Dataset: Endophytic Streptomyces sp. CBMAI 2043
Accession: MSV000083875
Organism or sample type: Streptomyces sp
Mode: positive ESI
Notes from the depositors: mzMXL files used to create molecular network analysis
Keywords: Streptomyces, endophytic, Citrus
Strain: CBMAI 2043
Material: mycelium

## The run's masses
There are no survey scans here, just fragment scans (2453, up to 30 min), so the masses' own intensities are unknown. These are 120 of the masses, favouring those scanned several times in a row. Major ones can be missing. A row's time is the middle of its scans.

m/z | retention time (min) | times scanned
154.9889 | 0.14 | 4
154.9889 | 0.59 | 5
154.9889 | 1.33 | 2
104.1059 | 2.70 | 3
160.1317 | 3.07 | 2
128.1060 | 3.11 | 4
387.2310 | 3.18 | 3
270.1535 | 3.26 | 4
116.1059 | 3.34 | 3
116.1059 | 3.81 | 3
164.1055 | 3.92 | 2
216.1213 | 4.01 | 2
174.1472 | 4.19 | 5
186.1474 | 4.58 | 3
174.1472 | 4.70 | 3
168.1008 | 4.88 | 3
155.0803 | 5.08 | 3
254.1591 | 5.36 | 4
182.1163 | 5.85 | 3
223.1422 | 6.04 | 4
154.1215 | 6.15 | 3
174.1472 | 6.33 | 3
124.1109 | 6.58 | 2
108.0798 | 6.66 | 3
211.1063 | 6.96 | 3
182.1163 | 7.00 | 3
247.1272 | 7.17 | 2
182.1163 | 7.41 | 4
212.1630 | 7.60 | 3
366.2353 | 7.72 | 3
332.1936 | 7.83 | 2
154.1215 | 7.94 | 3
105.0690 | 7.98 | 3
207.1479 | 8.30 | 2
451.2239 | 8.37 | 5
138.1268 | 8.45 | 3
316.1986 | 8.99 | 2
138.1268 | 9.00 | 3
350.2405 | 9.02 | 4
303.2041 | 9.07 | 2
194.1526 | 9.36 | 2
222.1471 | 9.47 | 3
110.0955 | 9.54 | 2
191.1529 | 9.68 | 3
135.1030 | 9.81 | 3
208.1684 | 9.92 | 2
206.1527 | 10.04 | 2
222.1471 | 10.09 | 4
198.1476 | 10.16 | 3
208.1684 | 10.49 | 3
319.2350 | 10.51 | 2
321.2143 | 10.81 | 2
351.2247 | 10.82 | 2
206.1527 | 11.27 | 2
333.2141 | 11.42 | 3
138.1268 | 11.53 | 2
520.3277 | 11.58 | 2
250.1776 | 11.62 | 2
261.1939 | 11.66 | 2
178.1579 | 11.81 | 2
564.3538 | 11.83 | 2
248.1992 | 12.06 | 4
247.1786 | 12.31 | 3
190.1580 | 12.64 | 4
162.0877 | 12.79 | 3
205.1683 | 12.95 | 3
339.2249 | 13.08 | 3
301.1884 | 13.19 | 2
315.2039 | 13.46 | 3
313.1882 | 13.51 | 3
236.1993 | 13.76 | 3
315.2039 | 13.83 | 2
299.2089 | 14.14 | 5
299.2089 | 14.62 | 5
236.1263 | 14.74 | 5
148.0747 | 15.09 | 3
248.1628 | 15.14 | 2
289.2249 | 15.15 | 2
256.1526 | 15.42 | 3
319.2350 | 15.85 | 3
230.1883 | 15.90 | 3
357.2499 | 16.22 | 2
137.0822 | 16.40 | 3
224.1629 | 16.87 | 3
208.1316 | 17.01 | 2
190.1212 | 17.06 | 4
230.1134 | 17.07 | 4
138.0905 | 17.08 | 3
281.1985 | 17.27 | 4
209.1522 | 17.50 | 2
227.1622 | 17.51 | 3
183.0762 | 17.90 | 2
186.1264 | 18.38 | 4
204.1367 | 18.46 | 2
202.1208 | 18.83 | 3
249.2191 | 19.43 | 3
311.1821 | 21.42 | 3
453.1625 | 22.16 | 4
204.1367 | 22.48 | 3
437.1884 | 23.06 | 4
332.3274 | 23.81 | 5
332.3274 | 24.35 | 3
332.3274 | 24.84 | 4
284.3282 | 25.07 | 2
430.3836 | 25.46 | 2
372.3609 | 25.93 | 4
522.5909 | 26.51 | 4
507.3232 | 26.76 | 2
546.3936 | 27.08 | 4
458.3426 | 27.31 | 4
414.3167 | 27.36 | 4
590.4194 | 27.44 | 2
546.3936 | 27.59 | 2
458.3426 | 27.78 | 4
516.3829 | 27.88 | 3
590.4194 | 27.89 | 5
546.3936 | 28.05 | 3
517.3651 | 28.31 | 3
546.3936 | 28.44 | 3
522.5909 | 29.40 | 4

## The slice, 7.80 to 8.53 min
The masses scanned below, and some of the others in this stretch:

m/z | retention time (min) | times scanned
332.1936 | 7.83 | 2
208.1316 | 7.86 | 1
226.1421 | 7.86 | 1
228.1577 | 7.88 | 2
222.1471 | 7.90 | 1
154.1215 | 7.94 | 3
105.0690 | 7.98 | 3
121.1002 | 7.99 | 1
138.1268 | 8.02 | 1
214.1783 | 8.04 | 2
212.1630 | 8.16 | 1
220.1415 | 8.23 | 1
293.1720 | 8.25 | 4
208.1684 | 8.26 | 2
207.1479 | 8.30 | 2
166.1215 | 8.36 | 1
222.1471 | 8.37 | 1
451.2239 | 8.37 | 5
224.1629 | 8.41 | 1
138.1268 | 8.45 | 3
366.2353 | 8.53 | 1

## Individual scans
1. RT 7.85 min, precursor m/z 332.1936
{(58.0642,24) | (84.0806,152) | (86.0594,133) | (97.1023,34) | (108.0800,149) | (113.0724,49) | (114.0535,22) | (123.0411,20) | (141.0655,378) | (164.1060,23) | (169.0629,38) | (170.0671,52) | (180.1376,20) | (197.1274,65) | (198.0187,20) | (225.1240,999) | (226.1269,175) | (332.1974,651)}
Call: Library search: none. Tentative formulas, best first: C18H26N3O3+ 0.67. If right, neutral C18H25N3O3, [M+H]+. Assuming C18H26N3O3+: fragment formulas: 225.1240 C11H17N2O3+, 141.0655 C6H9N2O2+, 108.0800 C7H10N+, 86.0594 C4H8NO+, 84.0806 C5H10N+.

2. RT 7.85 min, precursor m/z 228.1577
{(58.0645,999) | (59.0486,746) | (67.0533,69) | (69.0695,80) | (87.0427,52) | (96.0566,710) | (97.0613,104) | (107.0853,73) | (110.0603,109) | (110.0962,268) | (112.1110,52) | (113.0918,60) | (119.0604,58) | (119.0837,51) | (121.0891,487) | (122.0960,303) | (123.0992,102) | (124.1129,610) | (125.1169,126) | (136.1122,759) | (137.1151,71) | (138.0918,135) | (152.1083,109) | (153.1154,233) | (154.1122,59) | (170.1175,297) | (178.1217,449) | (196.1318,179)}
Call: Composition C12H22NO3+; not identified further. Confidence 0.99.
Assigned peaks:
  58.0645: C3H8N+
  59.0486: C3H7O+
  67.0533: C5H7+
  69.0695: C5H9+
  107.0853: C8H11+
  110.0603: C6H8NO+
  110.0962: C7H12N+
  121.0891: C8H11N+•
  122.0960: C8H12N+
  124.1129: C8H14N+
  136.1122: C9H14N+
  138.0918: C8H12NO+
  170.1175: C9H16NO2+

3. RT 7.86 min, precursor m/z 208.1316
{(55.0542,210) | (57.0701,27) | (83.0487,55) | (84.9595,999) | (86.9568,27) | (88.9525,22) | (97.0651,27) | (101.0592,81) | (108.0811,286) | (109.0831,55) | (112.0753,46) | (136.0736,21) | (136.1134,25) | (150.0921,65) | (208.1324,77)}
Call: Composition C12H18NO2+; not identified further. Much of the strong signal is not assigned to this ion.

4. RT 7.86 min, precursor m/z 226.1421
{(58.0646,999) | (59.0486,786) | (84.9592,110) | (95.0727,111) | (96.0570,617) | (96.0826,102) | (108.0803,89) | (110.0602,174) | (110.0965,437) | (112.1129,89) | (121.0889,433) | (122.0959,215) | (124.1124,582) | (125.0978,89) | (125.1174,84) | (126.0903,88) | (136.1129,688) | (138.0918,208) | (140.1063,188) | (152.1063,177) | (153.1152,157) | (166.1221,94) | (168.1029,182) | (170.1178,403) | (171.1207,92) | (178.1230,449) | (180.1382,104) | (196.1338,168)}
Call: C12H20NO3+; most likely C12H19NO3 as [M+H]+. No structure assigned. Confidence 0.83.
Assigned peaks:
  58.0646: C3H8N+
  59.0486: C3H7O+
  108.0803: C7H10N+
  110.0602: C6H8NO+
  110.0965: C7H12N+
  112.1129: C7H14N+
  121.0889: C8H11N+•
  122.0959: C8H12N+
  124.1124: C8H14N+
  136.1129: C9H14N+
  138.0918: C8H12NO+
  140.1063: C8H14NO+
  152.1063: C9H14NO+
  166.1221: C10H16NO+
  168.1029: C9H14NO2+
  170.1178: C9H16NO2+
  178.1230: C11H16NO+
  180.1382: C11H18NO+
  196.1338: C11H18NO2+

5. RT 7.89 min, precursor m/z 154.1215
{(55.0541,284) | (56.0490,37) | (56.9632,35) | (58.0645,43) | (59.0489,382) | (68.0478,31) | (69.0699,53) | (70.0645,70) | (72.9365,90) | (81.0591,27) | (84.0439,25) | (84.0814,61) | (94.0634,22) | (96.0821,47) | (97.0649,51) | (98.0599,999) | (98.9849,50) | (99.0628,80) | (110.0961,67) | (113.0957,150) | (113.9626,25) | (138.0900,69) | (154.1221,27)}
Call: Composition C9H16NO+; not identified further. Confidence 1.00.
Assigned peaks:
  55.0541: C4H7+
  58.0645: C3H8N+
  59.0489: C3H7O+
  69.0699: C5H9+
  70.0645: C4H8N+
  84.0814: C5H10N+
  97.0649: C6H9O+
  98.0599: C5H8NO+
  110.0961: C7H12N+
  113.0957: C7H13O+
  154.1221: C9H16NO+ (precursor)

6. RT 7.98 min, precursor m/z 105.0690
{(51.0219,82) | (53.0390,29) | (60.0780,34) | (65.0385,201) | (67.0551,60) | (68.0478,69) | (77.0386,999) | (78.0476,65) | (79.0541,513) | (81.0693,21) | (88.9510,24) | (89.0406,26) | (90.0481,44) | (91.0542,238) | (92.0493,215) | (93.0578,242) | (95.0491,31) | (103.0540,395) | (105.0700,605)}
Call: Composition C8H9+; not identified further. May be an in-source fragment. Confidence 0.95.
Assigned peaks:
  65.0385: C5H5+
  67.0551: C5H7+
  77.0386: C6H5+
  79.0541: C6H7+
  91.0542: C7H7+
  105.0700: C8H9+ (precursor)

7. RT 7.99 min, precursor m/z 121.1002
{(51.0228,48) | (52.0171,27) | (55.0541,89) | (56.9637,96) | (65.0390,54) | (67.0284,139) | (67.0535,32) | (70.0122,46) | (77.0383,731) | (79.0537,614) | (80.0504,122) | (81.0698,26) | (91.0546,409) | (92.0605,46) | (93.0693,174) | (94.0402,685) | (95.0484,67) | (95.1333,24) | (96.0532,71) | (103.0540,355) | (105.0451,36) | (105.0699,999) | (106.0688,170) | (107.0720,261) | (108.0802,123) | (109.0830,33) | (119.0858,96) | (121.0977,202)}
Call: Composition C9H13+; not identified further. Confidence 1.00.
Assigned peaks:
  51.0228: C4H3+
  55.0541: C4H7+
  65.0390: C5H5+
  77.0383: C6H5+
  79.0537: C6H7+
  91.0546: C7H7+
  93.0693: C7H9+
  105.0699: C8H9+

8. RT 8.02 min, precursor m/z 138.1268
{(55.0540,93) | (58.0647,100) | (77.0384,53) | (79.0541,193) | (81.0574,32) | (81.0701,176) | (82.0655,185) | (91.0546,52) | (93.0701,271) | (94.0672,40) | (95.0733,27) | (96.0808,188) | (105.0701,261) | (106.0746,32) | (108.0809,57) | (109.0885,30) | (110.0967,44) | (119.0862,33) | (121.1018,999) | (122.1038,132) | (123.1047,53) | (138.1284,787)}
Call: Composition C9H16N+; not identified further. Confidence 1.00.
Structure candidates for C9H15N [M+H]+, most likely first:
  3,5,5-trimethylcyclohexa-1,3-dien-1-amine, CC1=CC(C)(C)CC(N)=C1 (0.14)
  2,6,6-trimethylcyclohexa-1,3-dien-1-amine, CC1=C(N)C(C)(C)CC=C1 (0.04)
  other (0.82)
Assigned peaks:
  55.0540: C4H7+
  58.0647: C3H8N+
  79.0541: C6H7+
  81.0701: C6H9+
  82.0655: C5H8N+
  93.0701: C7H9+
  96.0808: C6H10N+
  108.0809: C7H10N+
  110.0967: C7H12N+
  121.1018: C9H13+
  138.1284: C9H16N+ (precursor)

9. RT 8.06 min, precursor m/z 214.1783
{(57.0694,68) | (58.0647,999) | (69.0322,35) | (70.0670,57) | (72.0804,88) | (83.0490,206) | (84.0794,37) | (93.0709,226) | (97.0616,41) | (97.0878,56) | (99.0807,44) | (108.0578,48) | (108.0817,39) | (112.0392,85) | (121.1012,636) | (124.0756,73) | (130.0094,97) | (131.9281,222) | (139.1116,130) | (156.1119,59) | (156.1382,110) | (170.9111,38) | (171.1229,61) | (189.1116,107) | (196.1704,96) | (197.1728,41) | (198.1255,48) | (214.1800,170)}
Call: Composition C12H24NO2+; not identified further. Confidence 0.98.
Assigned peaks:
  57.0694: C4H9+
  58.0647: C3H8N+
  72.0804: C4H10N+
  83.0490: C5H7O+
  93.0709: C7H9+
  99.0807: C6H11O+
  121.1012: C9H13+
  139.1116: C9H15O+
  156.1382: C9H18NO+
  196.1704: C12H22NO+
  214.1800: C12H24NO2+ (precursor)

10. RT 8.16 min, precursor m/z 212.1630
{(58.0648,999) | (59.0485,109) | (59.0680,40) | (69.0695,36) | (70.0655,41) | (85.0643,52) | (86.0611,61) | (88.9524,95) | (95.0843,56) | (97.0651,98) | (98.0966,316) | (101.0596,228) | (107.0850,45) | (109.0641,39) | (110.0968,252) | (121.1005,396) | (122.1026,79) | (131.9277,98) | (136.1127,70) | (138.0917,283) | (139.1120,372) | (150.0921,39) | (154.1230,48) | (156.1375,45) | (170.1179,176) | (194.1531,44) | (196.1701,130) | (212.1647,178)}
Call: Composition C12H22NO2+; not identified further. Confidence 0.97.
Assigned peaks:
  58.0648: C3H8N+
  59.0485: C3H7O+
  70.0655: C4H8N+
  85.0643: C5H9O+
  86.0611: C4H8NO+
  97.0651: C6H9O+
  98.0966: C6H12N+
  101.0596: C5H9O2+
  107.0850: C8H11+
  110.0968: C7H12N+
  121.1005: C9H13+
  136.1127: C9H14N+
  138.0917: C8H12NO+
  139.1120: C9H15O+
  154.1230: C9H16NO+
  156.1375: C9H18NO+
  170.1179: C9H16NO2+
  194.1531: C12H20NO+
  212.1647: C12H22NO2+ (precursor)

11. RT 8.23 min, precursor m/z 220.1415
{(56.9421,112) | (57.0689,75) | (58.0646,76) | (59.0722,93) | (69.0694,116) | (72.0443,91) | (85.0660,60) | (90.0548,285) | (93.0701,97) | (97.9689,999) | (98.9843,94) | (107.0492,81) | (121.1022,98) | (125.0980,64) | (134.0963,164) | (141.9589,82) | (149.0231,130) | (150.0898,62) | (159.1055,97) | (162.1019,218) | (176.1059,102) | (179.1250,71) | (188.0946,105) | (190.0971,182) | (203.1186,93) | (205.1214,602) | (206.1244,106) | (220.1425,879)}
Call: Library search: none. No formula scored well. Fragments with one fitting formula: 162.1019 C9H12N3+, 93.0701 C7H9+, 72.0443 C3H6NO+, 69.0694 C5H9+, 58.0646 C3H8N+.

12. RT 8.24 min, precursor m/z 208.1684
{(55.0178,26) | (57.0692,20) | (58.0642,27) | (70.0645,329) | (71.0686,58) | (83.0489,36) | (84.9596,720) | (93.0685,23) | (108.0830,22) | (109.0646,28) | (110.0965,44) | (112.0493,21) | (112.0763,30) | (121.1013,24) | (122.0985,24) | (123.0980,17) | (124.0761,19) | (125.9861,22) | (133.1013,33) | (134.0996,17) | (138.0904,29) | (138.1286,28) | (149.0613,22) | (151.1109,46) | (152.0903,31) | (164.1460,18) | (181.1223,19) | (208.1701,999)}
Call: Tentative composition C13H22NO+. The call may need more than this one scan.

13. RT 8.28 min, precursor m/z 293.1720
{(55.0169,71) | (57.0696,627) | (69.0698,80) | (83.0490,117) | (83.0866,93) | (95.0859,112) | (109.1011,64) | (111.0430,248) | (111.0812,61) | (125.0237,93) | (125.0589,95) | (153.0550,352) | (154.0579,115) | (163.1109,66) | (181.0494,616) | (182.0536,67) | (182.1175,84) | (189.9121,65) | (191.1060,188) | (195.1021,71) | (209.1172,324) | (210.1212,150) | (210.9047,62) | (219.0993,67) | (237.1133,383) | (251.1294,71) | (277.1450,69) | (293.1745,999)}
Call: Level 4: C17H24O4 | [M+H]+.
Assigned peaks:
  55.0169: C3H3O+
  57.0696: C4H9+
  69.0698: C5H9+
  83.0490: C5H7O+
  95.0859: C7H11+
  109.1011: C8H13+
  111.0812: C7H11O+
  125.0237: C6H5O3+
  125.0589: C7H9O2+
  153.0550: C8H9O3+
  163.1109: C11H15O+
  181.0494: C9H9O4+
  191.1060: C12H15O2+
  195.1021: C11H15O3+
  209.1172: C12H17O3+
  237.1133: C13H17O4+
  277.1450: C16H21O4+
  293.1745: C17H25O4+ (precursor)

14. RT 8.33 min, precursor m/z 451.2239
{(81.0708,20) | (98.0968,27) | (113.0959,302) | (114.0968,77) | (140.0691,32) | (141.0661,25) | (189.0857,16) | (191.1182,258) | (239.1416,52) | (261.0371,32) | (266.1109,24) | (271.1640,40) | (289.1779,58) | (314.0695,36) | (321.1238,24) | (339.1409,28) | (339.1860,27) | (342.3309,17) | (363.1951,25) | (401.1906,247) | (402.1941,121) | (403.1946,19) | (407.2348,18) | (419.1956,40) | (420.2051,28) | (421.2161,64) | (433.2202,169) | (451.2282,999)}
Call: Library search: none. No formula scored well. Neutral losses: CH2O to 421.2161, C6H12O6 to 271.1640. Fragments with one fitting formula: 141.0661 C6H9N2O2+, 98.0968 C6H12N+.

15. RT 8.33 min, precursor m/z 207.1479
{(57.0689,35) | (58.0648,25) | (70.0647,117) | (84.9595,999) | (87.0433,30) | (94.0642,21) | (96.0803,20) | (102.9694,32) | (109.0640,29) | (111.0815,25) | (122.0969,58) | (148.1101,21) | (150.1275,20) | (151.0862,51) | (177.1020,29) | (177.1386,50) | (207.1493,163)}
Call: Composition C12H19N2O+; not identified further. This ion alone may not settle the call. Much of the strong signal is not assigned to this ion.

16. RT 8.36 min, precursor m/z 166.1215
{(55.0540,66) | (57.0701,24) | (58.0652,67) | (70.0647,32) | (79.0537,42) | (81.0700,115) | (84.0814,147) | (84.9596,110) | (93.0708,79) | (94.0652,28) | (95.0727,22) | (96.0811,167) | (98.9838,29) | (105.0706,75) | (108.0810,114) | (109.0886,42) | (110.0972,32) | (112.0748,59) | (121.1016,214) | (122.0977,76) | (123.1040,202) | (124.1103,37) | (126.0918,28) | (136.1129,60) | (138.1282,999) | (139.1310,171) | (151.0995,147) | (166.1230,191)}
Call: Composition C10H16NO+; not identified further. Confidence 1.00.
Assigned peaks:
  55.0540: C4H7+
  58.0652: C3H8N+
  79.0537: C6H7+
  81.0700: C6H9+
  84.0814: C5H10N+
  93.0708: C7H9+
  96.0811: C6H10N+
  105.0706: C8H9+
  108.0810: C7H10N+
  112.0748: C6H10NO+
  121.1016: C9H13+
  136.1129: C9H14N+
  138.1282: C9H16N+
  151.0995: C9H13NO+•
  166.1230: C10H16NO+ (precursor)

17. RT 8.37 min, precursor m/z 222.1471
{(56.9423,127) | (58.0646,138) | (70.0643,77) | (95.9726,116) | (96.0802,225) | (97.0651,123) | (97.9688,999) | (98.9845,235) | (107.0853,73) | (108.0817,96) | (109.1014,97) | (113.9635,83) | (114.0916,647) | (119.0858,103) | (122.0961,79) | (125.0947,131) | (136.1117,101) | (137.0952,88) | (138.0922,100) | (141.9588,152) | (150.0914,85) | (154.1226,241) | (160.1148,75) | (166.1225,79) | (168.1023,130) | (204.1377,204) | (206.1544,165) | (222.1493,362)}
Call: Tentative composition C13H20NO2+.

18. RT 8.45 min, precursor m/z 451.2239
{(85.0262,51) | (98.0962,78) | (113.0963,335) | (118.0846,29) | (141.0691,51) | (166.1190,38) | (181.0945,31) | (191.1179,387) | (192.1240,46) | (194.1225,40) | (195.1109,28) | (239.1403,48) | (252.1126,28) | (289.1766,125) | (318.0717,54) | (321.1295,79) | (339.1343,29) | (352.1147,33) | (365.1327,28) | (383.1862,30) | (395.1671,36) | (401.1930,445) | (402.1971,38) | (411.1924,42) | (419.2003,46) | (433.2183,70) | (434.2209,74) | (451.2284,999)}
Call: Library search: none. No formula scored well. Neutral losses: H2O to 433.2183, CH4O to 419.2003, C6H10O5 to 289.1766. Fragments with one fitting formula: 113.0963 C7H13O+, 98.0962 C6H12N+.

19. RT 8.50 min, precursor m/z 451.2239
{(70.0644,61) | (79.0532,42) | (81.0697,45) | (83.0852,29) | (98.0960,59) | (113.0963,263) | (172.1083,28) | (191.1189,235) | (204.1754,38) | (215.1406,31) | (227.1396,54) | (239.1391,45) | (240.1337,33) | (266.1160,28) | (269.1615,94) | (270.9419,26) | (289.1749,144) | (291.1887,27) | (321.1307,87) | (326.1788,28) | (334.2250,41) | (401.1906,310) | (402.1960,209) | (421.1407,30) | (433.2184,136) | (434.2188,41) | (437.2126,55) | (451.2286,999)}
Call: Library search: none. No formula scored well. Neutral losses: H2O to 433.2184, C6H10O5 to 289.1749. Fragments with one fitting formula: 113.0963 C7H13O+, 98.0960 C6H12N+, 83.0852 C6H11+, 81.0697 C6H9+, 70.0644 C4H8N+. Possible markers: 70.0644 (proline immonium).

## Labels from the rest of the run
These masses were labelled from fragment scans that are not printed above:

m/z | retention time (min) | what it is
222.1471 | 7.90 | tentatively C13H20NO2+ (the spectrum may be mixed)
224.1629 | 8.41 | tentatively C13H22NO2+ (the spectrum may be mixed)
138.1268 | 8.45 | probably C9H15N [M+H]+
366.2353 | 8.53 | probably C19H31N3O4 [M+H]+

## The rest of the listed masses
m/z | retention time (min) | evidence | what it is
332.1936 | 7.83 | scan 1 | unknown
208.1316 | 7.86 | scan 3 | probably C12H18NO2+ (the spectrum may be mixed)
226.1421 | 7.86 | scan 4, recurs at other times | probably C12H19NO3 [M+H]+ (perhaps background, or a peak's tail)
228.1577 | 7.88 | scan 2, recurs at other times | C12H22NO3+ (perhaps background, or a peak's tail)
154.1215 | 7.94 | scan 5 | C9H16NO+
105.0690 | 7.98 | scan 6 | probably C8H9+
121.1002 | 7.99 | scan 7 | C9H13+
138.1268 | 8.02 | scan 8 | C9H16N+
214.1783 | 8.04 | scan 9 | C12H24NO2+
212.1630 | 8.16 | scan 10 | C12H22NO2+
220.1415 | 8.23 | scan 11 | unknown
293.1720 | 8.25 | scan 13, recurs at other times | probably C17H24O4 [M+H]+ (perhaps background, or a peak's tail)
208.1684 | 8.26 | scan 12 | tentatively C13H22NO+
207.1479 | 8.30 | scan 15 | probably C12H19N2O+ (the spectrum may be mixed)
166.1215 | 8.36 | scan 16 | C10H16NO+
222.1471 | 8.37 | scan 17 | tentatively C13H20NO2+
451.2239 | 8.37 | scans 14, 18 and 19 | unknown